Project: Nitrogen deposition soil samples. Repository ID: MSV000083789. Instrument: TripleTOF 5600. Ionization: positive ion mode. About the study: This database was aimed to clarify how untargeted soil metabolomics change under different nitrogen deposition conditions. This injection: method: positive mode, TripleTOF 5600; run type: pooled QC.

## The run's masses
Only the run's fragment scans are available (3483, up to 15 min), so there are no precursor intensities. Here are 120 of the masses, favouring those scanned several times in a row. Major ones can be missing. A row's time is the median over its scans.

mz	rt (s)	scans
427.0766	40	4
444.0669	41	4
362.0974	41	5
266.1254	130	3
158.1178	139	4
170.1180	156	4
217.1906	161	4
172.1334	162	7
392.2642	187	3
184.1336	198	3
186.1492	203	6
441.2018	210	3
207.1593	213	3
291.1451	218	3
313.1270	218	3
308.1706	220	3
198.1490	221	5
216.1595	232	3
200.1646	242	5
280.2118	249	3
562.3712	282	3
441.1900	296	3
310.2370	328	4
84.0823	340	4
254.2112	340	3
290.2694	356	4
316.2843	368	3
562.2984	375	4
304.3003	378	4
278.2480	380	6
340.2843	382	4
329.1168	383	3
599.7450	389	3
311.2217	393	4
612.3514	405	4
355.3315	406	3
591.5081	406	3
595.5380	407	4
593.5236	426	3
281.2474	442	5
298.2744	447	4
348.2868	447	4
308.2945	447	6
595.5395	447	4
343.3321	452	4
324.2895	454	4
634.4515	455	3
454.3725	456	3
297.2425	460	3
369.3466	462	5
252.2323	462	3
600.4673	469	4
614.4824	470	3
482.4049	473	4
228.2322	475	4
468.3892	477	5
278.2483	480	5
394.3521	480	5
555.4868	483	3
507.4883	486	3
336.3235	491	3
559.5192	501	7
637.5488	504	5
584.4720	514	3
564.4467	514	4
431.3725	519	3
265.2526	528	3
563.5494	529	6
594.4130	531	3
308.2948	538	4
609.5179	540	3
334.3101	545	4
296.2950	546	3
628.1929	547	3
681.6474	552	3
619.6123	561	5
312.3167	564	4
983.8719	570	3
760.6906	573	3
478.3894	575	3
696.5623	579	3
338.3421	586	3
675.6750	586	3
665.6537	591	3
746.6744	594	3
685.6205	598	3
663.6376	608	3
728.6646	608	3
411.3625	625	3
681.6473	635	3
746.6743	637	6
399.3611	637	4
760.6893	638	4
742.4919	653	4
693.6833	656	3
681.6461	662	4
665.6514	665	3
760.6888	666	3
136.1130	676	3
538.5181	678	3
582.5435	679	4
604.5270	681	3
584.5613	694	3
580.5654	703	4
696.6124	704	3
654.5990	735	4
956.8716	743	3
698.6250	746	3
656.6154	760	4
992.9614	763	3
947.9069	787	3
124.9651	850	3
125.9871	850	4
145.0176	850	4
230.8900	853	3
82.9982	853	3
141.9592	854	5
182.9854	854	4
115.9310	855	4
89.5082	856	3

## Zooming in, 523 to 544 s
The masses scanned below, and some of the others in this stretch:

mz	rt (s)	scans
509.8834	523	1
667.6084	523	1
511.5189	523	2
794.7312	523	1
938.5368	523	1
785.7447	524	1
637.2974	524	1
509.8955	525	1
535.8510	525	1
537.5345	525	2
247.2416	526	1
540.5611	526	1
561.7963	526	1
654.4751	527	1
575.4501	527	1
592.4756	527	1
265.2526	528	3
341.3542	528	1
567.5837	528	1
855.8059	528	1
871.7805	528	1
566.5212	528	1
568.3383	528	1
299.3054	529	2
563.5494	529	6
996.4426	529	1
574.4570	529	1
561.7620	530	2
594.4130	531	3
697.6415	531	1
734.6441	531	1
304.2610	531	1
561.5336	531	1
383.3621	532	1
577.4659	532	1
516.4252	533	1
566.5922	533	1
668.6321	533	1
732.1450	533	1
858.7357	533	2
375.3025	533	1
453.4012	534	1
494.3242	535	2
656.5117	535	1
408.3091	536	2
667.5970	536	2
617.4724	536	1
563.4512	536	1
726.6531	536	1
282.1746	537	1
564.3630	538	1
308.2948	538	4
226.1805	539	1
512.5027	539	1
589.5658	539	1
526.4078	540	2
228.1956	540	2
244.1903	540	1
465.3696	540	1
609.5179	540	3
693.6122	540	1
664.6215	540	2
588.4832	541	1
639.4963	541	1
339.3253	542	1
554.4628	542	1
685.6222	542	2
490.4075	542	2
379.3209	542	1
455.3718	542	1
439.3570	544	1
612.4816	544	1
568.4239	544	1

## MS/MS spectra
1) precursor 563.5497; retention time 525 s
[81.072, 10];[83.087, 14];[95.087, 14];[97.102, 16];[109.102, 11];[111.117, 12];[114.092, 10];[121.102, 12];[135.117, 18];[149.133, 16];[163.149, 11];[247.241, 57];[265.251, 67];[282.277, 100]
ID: Composition C36H71N2O2+; not identified further. Confidence 1.00. Class: Fatty Acyls.
Fragment ions:
- 282.277 C18H36NO+
- 265.251 C18H33O+
- 163.149 C12H19+
- 149.133 C11H17+
- 135.117 C10H15+
- 121.102 C9H13+
- 114.092 C6H12NO+
- 111.117 C8H15+
- 109.102 C8H13+
- 97.102 C7H13+
- 95.087 C7H11+
- 83.087 C6H11+
- 81.072 C6H9+

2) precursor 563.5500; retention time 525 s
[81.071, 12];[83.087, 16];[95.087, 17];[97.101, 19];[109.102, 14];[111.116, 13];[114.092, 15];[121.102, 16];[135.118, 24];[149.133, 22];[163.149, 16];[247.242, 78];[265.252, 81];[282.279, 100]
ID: Composition C36H71N2O2+; not identified further. Confidence 1.00. Class: Fatty Acyls.
Fragment ions:
- 282.279 C18H36NO+
- 265.252 C18H33O+
- 247.242 C18H31+
- 163.149 C12H19+
- 149.133 C11H17+
- 135.118 C10H15+
- 121.102 C9H13+
- 114.092 C6H12NO+
- 111.116 C8H15+
- 109.102 C8H13+
- 97.101 C7H13+
- 95.087 C7H11+
- 83.087 C6H11+
- 81.071 C6H9+

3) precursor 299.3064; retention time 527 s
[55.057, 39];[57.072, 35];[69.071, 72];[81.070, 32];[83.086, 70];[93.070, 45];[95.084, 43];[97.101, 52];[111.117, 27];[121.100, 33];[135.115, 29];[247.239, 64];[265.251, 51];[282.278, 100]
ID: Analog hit: FA 18:1 amide | [M+H]+ | delta +17.0265 | +H3N. That gives C18H39N2O+. Probably ammonia added, most simply the ammonium adduct of the same compound; the site is not known. The formula is firmer than the structure.
Fragment ions:
- 282.278 C18H36NO+ (NH3 lost)
- 121.100 C9H13+
- 111.117 C8H15+
- 97.101 C7H13+
- 95.084 C7H11+
- 93.070 C7H9+
- 83.086 C6H11+
- 81.070 C6H9+
- 69.071 C5H9+
- 57.072 C4H9+

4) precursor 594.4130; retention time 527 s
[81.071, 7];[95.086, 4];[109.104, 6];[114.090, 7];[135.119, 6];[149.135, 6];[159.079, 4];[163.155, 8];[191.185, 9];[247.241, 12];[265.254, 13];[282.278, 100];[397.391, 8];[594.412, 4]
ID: Best ion formula, uncertain: C30H61NO8P+. Confidence 0.72. Class: Glycerophospholipids.
Fragment ions:
- 594.412 C30H61NO8P+ precursor
- 282.278 C18H36NO+
- 265.254 C18H33O+
- 247.241 C18H31+
- 159.079 C11H11O+
- 114.090 C6H12NO+
- 81.071 C6H9+
Possible structures for C30H60NO8P [M+H]+ (probability):
- CCCCCCCCCCCCCCCC(=O)NCCOP(=O)(O)OCC(O)COC(=O)CCCCCCCC: 0.35
- other: 0.65

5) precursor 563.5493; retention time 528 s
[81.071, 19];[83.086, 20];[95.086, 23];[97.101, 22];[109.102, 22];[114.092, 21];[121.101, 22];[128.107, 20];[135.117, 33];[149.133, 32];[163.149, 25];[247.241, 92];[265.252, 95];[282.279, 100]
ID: Composition C36H71N2O2+; not identified further. Confidence 1.00. Class: Fatty Acyls.
Fragment ions:
- 282.279 C18H36NO+
- 265.252 C18H33O+
- 163.149 C12H19+
- 149.133 C11H17+
- 135.117 C10H15+
- 128.107 C7H14NO+
- 121.101 C9H13+
- 114.092 C6H12NO+
- 109.102 C8H13+
- 97.101 C7H13+
- 95.086 C7H11+
- 83.086 C6H11+
- 81.071 C6H9+

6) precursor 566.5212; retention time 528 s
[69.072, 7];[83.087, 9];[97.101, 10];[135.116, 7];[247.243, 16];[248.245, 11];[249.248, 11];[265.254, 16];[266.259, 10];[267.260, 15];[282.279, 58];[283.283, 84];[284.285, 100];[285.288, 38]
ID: Fragments with one fitting formula: 97.101 C7H13+, 83.087 C6H11+, 69.072 C5H9+. Formula: undetermined. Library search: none.

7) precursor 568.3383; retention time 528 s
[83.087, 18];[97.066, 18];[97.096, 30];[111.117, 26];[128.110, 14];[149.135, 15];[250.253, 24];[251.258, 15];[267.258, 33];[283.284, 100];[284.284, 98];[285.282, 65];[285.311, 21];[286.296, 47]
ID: Fragments with one fitting formula: 149.135 C11H17+, 111.117 C8H15+, 83.087 C6H11+. Formula: undetermined. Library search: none.

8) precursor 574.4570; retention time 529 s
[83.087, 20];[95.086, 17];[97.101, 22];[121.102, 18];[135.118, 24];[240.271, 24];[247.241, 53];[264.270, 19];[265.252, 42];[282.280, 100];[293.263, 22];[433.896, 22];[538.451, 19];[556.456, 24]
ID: Fragments with one fitting formula: 135.118 C10H15+, 97.101 C7H13+, 83.087 C6H11+. Formula candidates: C34H60N3O4+, score 0.15. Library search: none.

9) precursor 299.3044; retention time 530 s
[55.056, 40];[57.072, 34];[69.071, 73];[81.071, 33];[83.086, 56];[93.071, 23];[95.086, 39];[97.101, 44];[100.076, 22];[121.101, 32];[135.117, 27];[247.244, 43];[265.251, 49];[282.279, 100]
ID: Likely formula C18H38N2O ([M+H]+, ion C18H39N2O+). Confidence 0.92. Class: Fatty Acyls.
Fragment ions:
- 282.279 C18H36NO+ (NH3 lost)
- 135.117 C10H15+
- 121.101 C9H13+
- 100.076 C5H10NO+
- 97.101 C7H13+
- 95.086 C7H11+
- 93.071 C7H9+
- 83.086 C6H11+
- 81.071 C6H9+
- 69.071 C5H9+
- 57.072 C4H9+
- 55.056 C4H7+

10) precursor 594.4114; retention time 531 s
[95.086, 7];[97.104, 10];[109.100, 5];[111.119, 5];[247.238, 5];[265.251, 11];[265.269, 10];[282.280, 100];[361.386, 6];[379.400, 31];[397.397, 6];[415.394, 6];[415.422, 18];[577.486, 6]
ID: Best ion formula, uncertain: C30H61NO8P+. Confidence 0.70. Class: Glycerophospholipids. This scan alone may not settle the call.
Fragment ions:
- 415.394 C29H51O+
- 361.386 C26H49+
- 282.280 C18H36NO+
- 265.251 C18H33O+
- 111.119 C8H15+
- 109.100 C8H13+
- 95.086 C7H11+
Possible structures for C30H60NO8P [M+H]+ (probability):
- CCCCCCCCCCCCCCCC(=O)NCCOP(=O)(O)OCC(O)COC(=O)CCCCCCCC: 0.22
- other: 0.78

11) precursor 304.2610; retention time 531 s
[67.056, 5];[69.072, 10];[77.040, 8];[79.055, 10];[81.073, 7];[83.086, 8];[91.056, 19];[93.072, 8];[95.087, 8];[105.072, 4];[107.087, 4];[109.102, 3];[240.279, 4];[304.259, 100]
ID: Composition C18H35NNaO+; not identified further. This ion alone may not settle the call. Confidence 0.97.
Fragment ions:
- 304.259 C18H35NNaO+ precursor
- 109.102 C8H13+
- 107.087 C8H11+
- 105.072 C8H9+
- 95.087 C7H11+
- 91.056 C7H7+
- 83.086 C6H11+
- 79.055 C6H7+
- 77.040 C6H5+
- 69.072 C5H9+
- 67.056 C5H7+

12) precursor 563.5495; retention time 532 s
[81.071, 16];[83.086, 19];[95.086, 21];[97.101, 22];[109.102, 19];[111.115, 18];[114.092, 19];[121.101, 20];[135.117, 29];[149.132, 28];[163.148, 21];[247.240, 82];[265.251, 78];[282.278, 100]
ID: Composition C36H71N2O2+; not identified further. Confidence 1.00. Class: Fatty Acyls.
Fragment ions:
- 282.278 C18H36NO+
- 265.251 C18H33O+
- 163.148 C12H19+
- 149.132 C11H17+
- 135.117 C10H15+
- 121.101 C9H13+
- 114.092 C6H12NO+
- 111.115 C8H15+
- 109.102 C8H13+
- 97.101 C7H13+
- 95.086 C7H11+
- 83.086 C6H11+
- 81.071 C6H9+

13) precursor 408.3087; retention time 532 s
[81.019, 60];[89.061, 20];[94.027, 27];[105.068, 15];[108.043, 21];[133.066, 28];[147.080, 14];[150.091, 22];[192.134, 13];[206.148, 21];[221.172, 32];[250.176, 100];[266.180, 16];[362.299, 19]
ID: Best ion formula, uncertain: C24H42NO4+. This scan alone may not settle the call. Confidence 0.67.
Fragment ions:
- 150.091 C9H12NO+
- 147.080 C10H11O+
- 133.066 C9H9O+
- 108.043 C6H6NO+
- 105.068 C8H9+
- 94.027 C5H4NO+

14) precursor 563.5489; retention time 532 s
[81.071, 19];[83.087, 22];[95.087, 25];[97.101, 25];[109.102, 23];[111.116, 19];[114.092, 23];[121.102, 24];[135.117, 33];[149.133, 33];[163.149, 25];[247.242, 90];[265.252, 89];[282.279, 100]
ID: Composition C36H71N2O2+; not identified further. Confidence 1.00. Class: Fatty Acyls.
Fragment ions:
- 282.279 C18H36NO+
- 265.252 C18H33O+
- 247.242 C18H31+
- 163.149 C12H19+
- 149.133 C11H17+
- 135.117 C10H15+
- 121.102 C9H13+
- 114.092 C6H12NO+
- 111.116 C8H15+
- 109.102 C8H13+
- 97.101 C7H13+
- 95.087 C7H11+
- 83.087 C6H11+
- 81.071 C6H9+

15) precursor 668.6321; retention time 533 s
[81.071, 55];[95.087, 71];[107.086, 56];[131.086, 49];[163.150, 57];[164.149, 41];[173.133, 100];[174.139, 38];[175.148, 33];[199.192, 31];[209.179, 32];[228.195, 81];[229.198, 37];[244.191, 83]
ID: Fragments with one fitting formula: 163.150 C12H19+, 95.087 C7H11+, 81.071 C6H9+. Formula: undetermined. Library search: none.

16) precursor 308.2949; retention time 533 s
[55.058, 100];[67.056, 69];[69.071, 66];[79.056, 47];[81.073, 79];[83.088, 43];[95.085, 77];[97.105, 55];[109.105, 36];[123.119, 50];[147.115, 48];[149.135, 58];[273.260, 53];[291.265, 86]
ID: Best ion formula, uncertain: C20H38NO+. This scan alone may not settle the call. Much of the strong signal is not assigned to this ion.

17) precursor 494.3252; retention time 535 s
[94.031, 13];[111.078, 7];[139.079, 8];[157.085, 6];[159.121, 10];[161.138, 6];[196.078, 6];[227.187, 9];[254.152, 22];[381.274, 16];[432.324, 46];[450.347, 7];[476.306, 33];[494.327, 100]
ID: Formula: undetermined. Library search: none.

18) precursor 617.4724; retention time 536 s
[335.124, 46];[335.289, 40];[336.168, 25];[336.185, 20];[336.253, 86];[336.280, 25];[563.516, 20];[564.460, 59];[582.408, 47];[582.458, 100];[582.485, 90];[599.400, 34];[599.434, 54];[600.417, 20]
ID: Formula: undetermined. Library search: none.

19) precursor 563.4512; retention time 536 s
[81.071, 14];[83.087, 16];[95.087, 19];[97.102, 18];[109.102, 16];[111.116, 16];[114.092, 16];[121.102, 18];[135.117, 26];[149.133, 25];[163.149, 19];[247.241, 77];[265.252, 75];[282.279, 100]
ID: Fragments with one fitting formula: 121.102 C9H13+, 111.116 C8H15+, 109.102 C8H13+, 97.102 C7H13+, 95.087 C7H11+, 83.087 C6H11+, 81.071 C6H9+. Formula: undetermined. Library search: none.

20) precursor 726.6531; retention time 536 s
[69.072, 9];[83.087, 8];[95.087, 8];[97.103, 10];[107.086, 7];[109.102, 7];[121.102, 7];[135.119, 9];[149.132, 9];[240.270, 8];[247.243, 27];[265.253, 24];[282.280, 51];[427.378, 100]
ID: Best ion formula, uncertain: C46H84N3O3+. This ion alone may not settle the call. Confidence 0.76.
Fragment ions:
- 282.280 C18H36NO+
- 265.253 C18H33O+
- 247.243 C18H31+
- 240.270 C16H34N+
- 149.132 C11H17+
- 135.119 C10H15+
- 121.102 C9H13+
- 109.102 C8H13+
- 107.086 C8H11+
- 97.103 C7H13+
- 95.087 C7H11+
- 83.087 C6H11+
- 69.072 C5H9+

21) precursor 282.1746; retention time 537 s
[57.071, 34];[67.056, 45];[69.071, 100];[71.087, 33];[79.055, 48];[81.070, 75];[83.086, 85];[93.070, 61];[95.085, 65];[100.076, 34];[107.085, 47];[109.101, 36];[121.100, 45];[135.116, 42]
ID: Fragments with one fitting formula: 83.086 C6H11+, 79.055 C6H7+, 71.087 C5H11+, 69.071 C5H9+, 67.056 C5H7+, 57.071 C4H9+. Formula candidates: C12H28NO4S+, score 0.30. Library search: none.

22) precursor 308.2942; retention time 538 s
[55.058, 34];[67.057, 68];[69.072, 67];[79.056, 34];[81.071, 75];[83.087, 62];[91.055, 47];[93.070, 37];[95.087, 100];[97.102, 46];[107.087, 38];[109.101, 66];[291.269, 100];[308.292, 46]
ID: Composition C20H38NO+; not identified further. Confidence 0.99.
Fragment ions:
- 308.292 C20H38NO+ precursor
- 291.269 C20H35O+ (NH3 lost)
- 109.101 C8H13+
- 107.087 C8H11+
- 97.102 C7H13+
- 95.087 C7H11+
- 93.070 C7H9+
- 91.055 C7H7+
- 83.087 C6H11+
- 81.071 C6H9+
- 79.056 C6H7+
- 69.072 C5H9+

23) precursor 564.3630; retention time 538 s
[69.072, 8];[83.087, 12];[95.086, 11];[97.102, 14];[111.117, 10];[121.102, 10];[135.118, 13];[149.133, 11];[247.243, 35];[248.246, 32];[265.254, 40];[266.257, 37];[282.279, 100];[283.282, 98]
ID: Fragments with one fitting formula: 111.117 C8H15+, 97.102 C7H13+, 95.086 C7H11+, 83.087 C6H11+, 69.072 C5H9+. Formula: undetermined. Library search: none.

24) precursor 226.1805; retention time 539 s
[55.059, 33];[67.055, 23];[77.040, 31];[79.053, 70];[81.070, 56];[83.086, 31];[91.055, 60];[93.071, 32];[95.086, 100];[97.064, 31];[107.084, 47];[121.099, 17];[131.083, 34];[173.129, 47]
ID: Composition C13H24NO2+; not identified further. Confidence 1.00.
Fragment ions:
- 97.064 C6H9O+
- 95.086 C7H11+
- 93.071 C7H9+
- 91.055 C7H7+
- 83.086 C6H11+
- 81.070 C6H9+
- 79.053 C6H7+
- 77.040 C6H5+
- 67.055 C5H7+

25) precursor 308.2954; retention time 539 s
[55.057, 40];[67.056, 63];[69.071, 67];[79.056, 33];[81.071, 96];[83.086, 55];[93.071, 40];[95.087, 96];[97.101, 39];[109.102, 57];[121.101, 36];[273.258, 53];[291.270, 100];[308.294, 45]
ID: Likely formula C20H37NO ([M+H]+, ion C20H38NO+). Confidence 0.86.
Fragment ions:
- 308.294 C20H38NO+ precursor
- 291.270 C20H35O+ (NH3 lost)
- 273.258 C20H33+ (H2O + NH3 lost)
- 121.101 C9H13+
- 109.102 C8H13+
- 97.101 C7H13+
- 95.087 C7H11+
- 93.071 C7H9+
- 83.086 C6H11+
- 81.071 C6H9+
- 69.071 C5H9+
- 67.056 C5H7+

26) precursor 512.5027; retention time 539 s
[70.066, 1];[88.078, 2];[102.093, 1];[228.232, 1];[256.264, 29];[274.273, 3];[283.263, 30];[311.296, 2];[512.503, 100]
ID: Composition C32H66NO3+; not identified further. Confidence 0.99.
Fragment ions:
- 512.503 C32H66NO3+ precursor
- 311.296 C20H39O2+
- 283.263 C18H35O2+
- 274.273 C16H36NO2+
- 256.264 C16H34NO+
- 102.093 C5H12NO+
- 88.078 C4H10NO+

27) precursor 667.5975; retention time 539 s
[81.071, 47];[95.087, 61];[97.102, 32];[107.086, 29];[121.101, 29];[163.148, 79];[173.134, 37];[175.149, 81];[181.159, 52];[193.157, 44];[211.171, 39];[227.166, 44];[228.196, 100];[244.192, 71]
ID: Fragments with one fitting formula: 97.102 C7H13+, 95.087 C7H11+, 81.071 C6H9+. Formula candidates: C40H79N2O5+, score 0.25. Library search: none.

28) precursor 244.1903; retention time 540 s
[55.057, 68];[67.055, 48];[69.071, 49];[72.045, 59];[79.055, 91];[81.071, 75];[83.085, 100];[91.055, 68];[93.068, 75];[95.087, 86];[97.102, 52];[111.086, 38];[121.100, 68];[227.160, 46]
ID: Composition C13H26NO3+; not identified further. Confidence 0.99.
Fragment ions:
- 97.102 C7H13+
- 95.087 C7H11+
- 93.068 C7H9+
- 91.055 C7H7+
- 83.085 C6H11+
- 81.071 C6H9+
- 79.055 C6H7+
- 69.071 C5H9+
- 67.055 C5H7+

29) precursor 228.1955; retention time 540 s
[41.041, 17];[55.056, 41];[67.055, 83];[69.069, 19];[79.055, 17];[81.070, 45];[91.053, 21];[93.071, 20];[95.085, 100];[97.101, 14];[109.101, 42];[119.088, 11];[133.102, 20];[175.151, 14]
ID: Composition C13H26NO2+; not identified further. Confidence 1.00.
Fragment ions:
- 175.151 C13H19+ (2 H2O + NH3 lost)
- 133.102 C10H13+
- 109.101 C8H13+
- 97.101 C7H13+
- 95.085 C7H11+
- 93.071 C7H9+
- 91.053 C7H7+
- 81.070 C6H9+
- 79.055 C6H7+
- 69.069 C5H9+
- 67.055 C5H7+
- 55.056 C4H7+

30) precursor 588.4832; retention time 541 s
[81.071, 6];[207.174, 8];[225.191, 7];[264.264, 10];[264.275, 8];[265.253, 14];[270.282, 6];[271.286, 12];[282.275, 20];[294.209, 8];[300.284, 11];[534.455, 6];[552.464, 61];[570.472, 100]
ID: Likely formula C33H65NO7 ([M+H]+, ion C33H66NO7+). Confidence 0.94.
Fragment ions:
- 570.472 C33H64NO6+ (H2O lost)
- 552.464 C33H62NO5+ (2 H2O lost)
- 534.455 C33H60NO4+ (3 H2O lost)
- 294.209 C17H28NO3+
- 270.282 C17H36NO+
- 265.253 C18H33O+
- 207.174 C14H23O+
- 81.071 C6H9+

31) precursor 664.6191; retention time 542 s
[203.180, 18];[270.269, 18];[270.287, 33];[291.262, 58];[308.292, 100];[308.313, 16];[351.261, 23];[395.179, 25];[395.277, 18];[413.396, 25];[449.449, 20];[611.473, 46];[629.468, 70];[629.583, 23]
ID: Mass differences fit H2O + NH3 to 629.583. Formula: undetermined. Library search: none.

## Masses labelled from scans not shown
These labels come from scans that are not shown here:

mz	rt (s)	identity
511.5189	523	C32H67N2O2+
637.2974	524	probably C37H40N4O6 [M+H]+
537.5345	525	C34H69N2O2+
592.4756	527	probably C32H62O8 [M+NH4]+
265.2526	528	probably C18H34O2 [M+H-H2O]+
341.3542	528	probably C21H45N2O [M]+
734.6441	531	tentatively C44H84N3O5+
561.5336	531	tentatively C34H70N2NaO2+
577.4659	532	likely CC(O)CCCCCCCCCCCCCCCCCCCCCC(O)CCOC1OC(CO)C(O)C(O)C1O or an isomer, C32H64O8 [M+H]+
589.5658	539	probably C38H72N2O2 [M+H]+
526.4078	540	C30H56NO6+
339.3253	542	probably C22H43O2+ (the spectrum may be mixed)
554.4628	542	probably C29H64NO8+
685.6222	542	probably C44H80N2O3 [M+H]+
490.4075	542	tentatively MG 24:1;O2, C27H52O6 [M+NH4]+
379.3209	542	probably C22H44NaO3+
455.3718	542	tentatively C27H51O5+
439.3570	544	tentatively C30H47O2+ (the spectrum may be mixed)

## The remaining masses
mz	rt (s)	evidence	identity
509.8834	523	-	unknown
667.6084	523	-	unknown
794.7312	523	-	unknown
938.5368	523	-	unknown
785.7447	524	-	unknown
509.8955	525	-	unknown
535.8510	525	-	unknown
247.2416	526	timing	probably [M+H-2H2O]+ of the molecule that gives 265.2526 (C18H34O2)
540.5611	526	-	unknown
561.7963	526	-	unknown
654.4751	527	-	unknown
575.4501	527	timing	probably [M+H]+ of the molecule that gives 592.4756 (C32H62O8)
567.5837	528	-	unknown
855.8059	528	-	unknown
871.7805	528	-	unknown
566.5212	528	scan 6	unknown
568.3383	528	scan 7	unknown
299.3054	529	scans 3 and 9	probably C18H38N2O [M+H]+
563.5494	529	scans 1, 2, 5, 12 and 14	C36H71N2O2+
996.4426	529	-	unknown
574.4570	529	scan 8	unknown
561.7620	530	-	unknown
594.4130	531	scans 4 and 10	tentatively C30H61NO8P+
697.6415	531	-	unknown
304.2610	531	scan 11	probably C18H35NNaO+
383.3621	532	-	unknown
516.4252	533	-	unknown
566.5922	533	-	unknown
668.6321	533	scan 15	unknown
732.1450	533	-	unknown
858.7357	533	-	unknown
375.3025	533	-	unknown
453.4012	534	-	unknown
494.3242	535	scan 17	unknown
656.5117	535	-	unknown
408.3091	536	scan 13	tentatively C24H42NO4+
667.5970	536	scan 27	unknown
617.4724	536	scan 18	unknown
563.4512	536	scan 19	unknown
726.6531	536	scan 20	tentatively C46H84N3O3+
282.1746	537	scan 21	unknown
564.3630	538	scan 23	unknown
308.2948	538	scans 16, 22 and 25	probably C20H37NO [M+H]+
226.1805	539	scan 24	C13H24NO2+
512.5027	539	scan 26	C32H66NO3+
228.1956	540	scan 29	C13H26NO2+
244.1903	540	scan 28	C13H26NO3+
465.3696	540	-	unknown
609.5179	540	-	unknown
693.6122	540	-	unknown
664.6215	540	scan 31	unknown
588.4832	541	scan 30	probably C33H65NO7 [M+H]+
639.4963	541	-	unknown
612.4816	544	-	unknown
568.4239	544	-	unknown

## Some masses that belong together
- At 527 s, 2 masses probably come from one molecule, C32H62O8: 592.4756 [M+NH4]+ and 575.4501 [M+H]+.
- At 528 s, 2 masses probably come from one molecule, C18H34O2: 265.2526 [M+H-H2O]+ and 247.2416 [M+H-2H2O]+.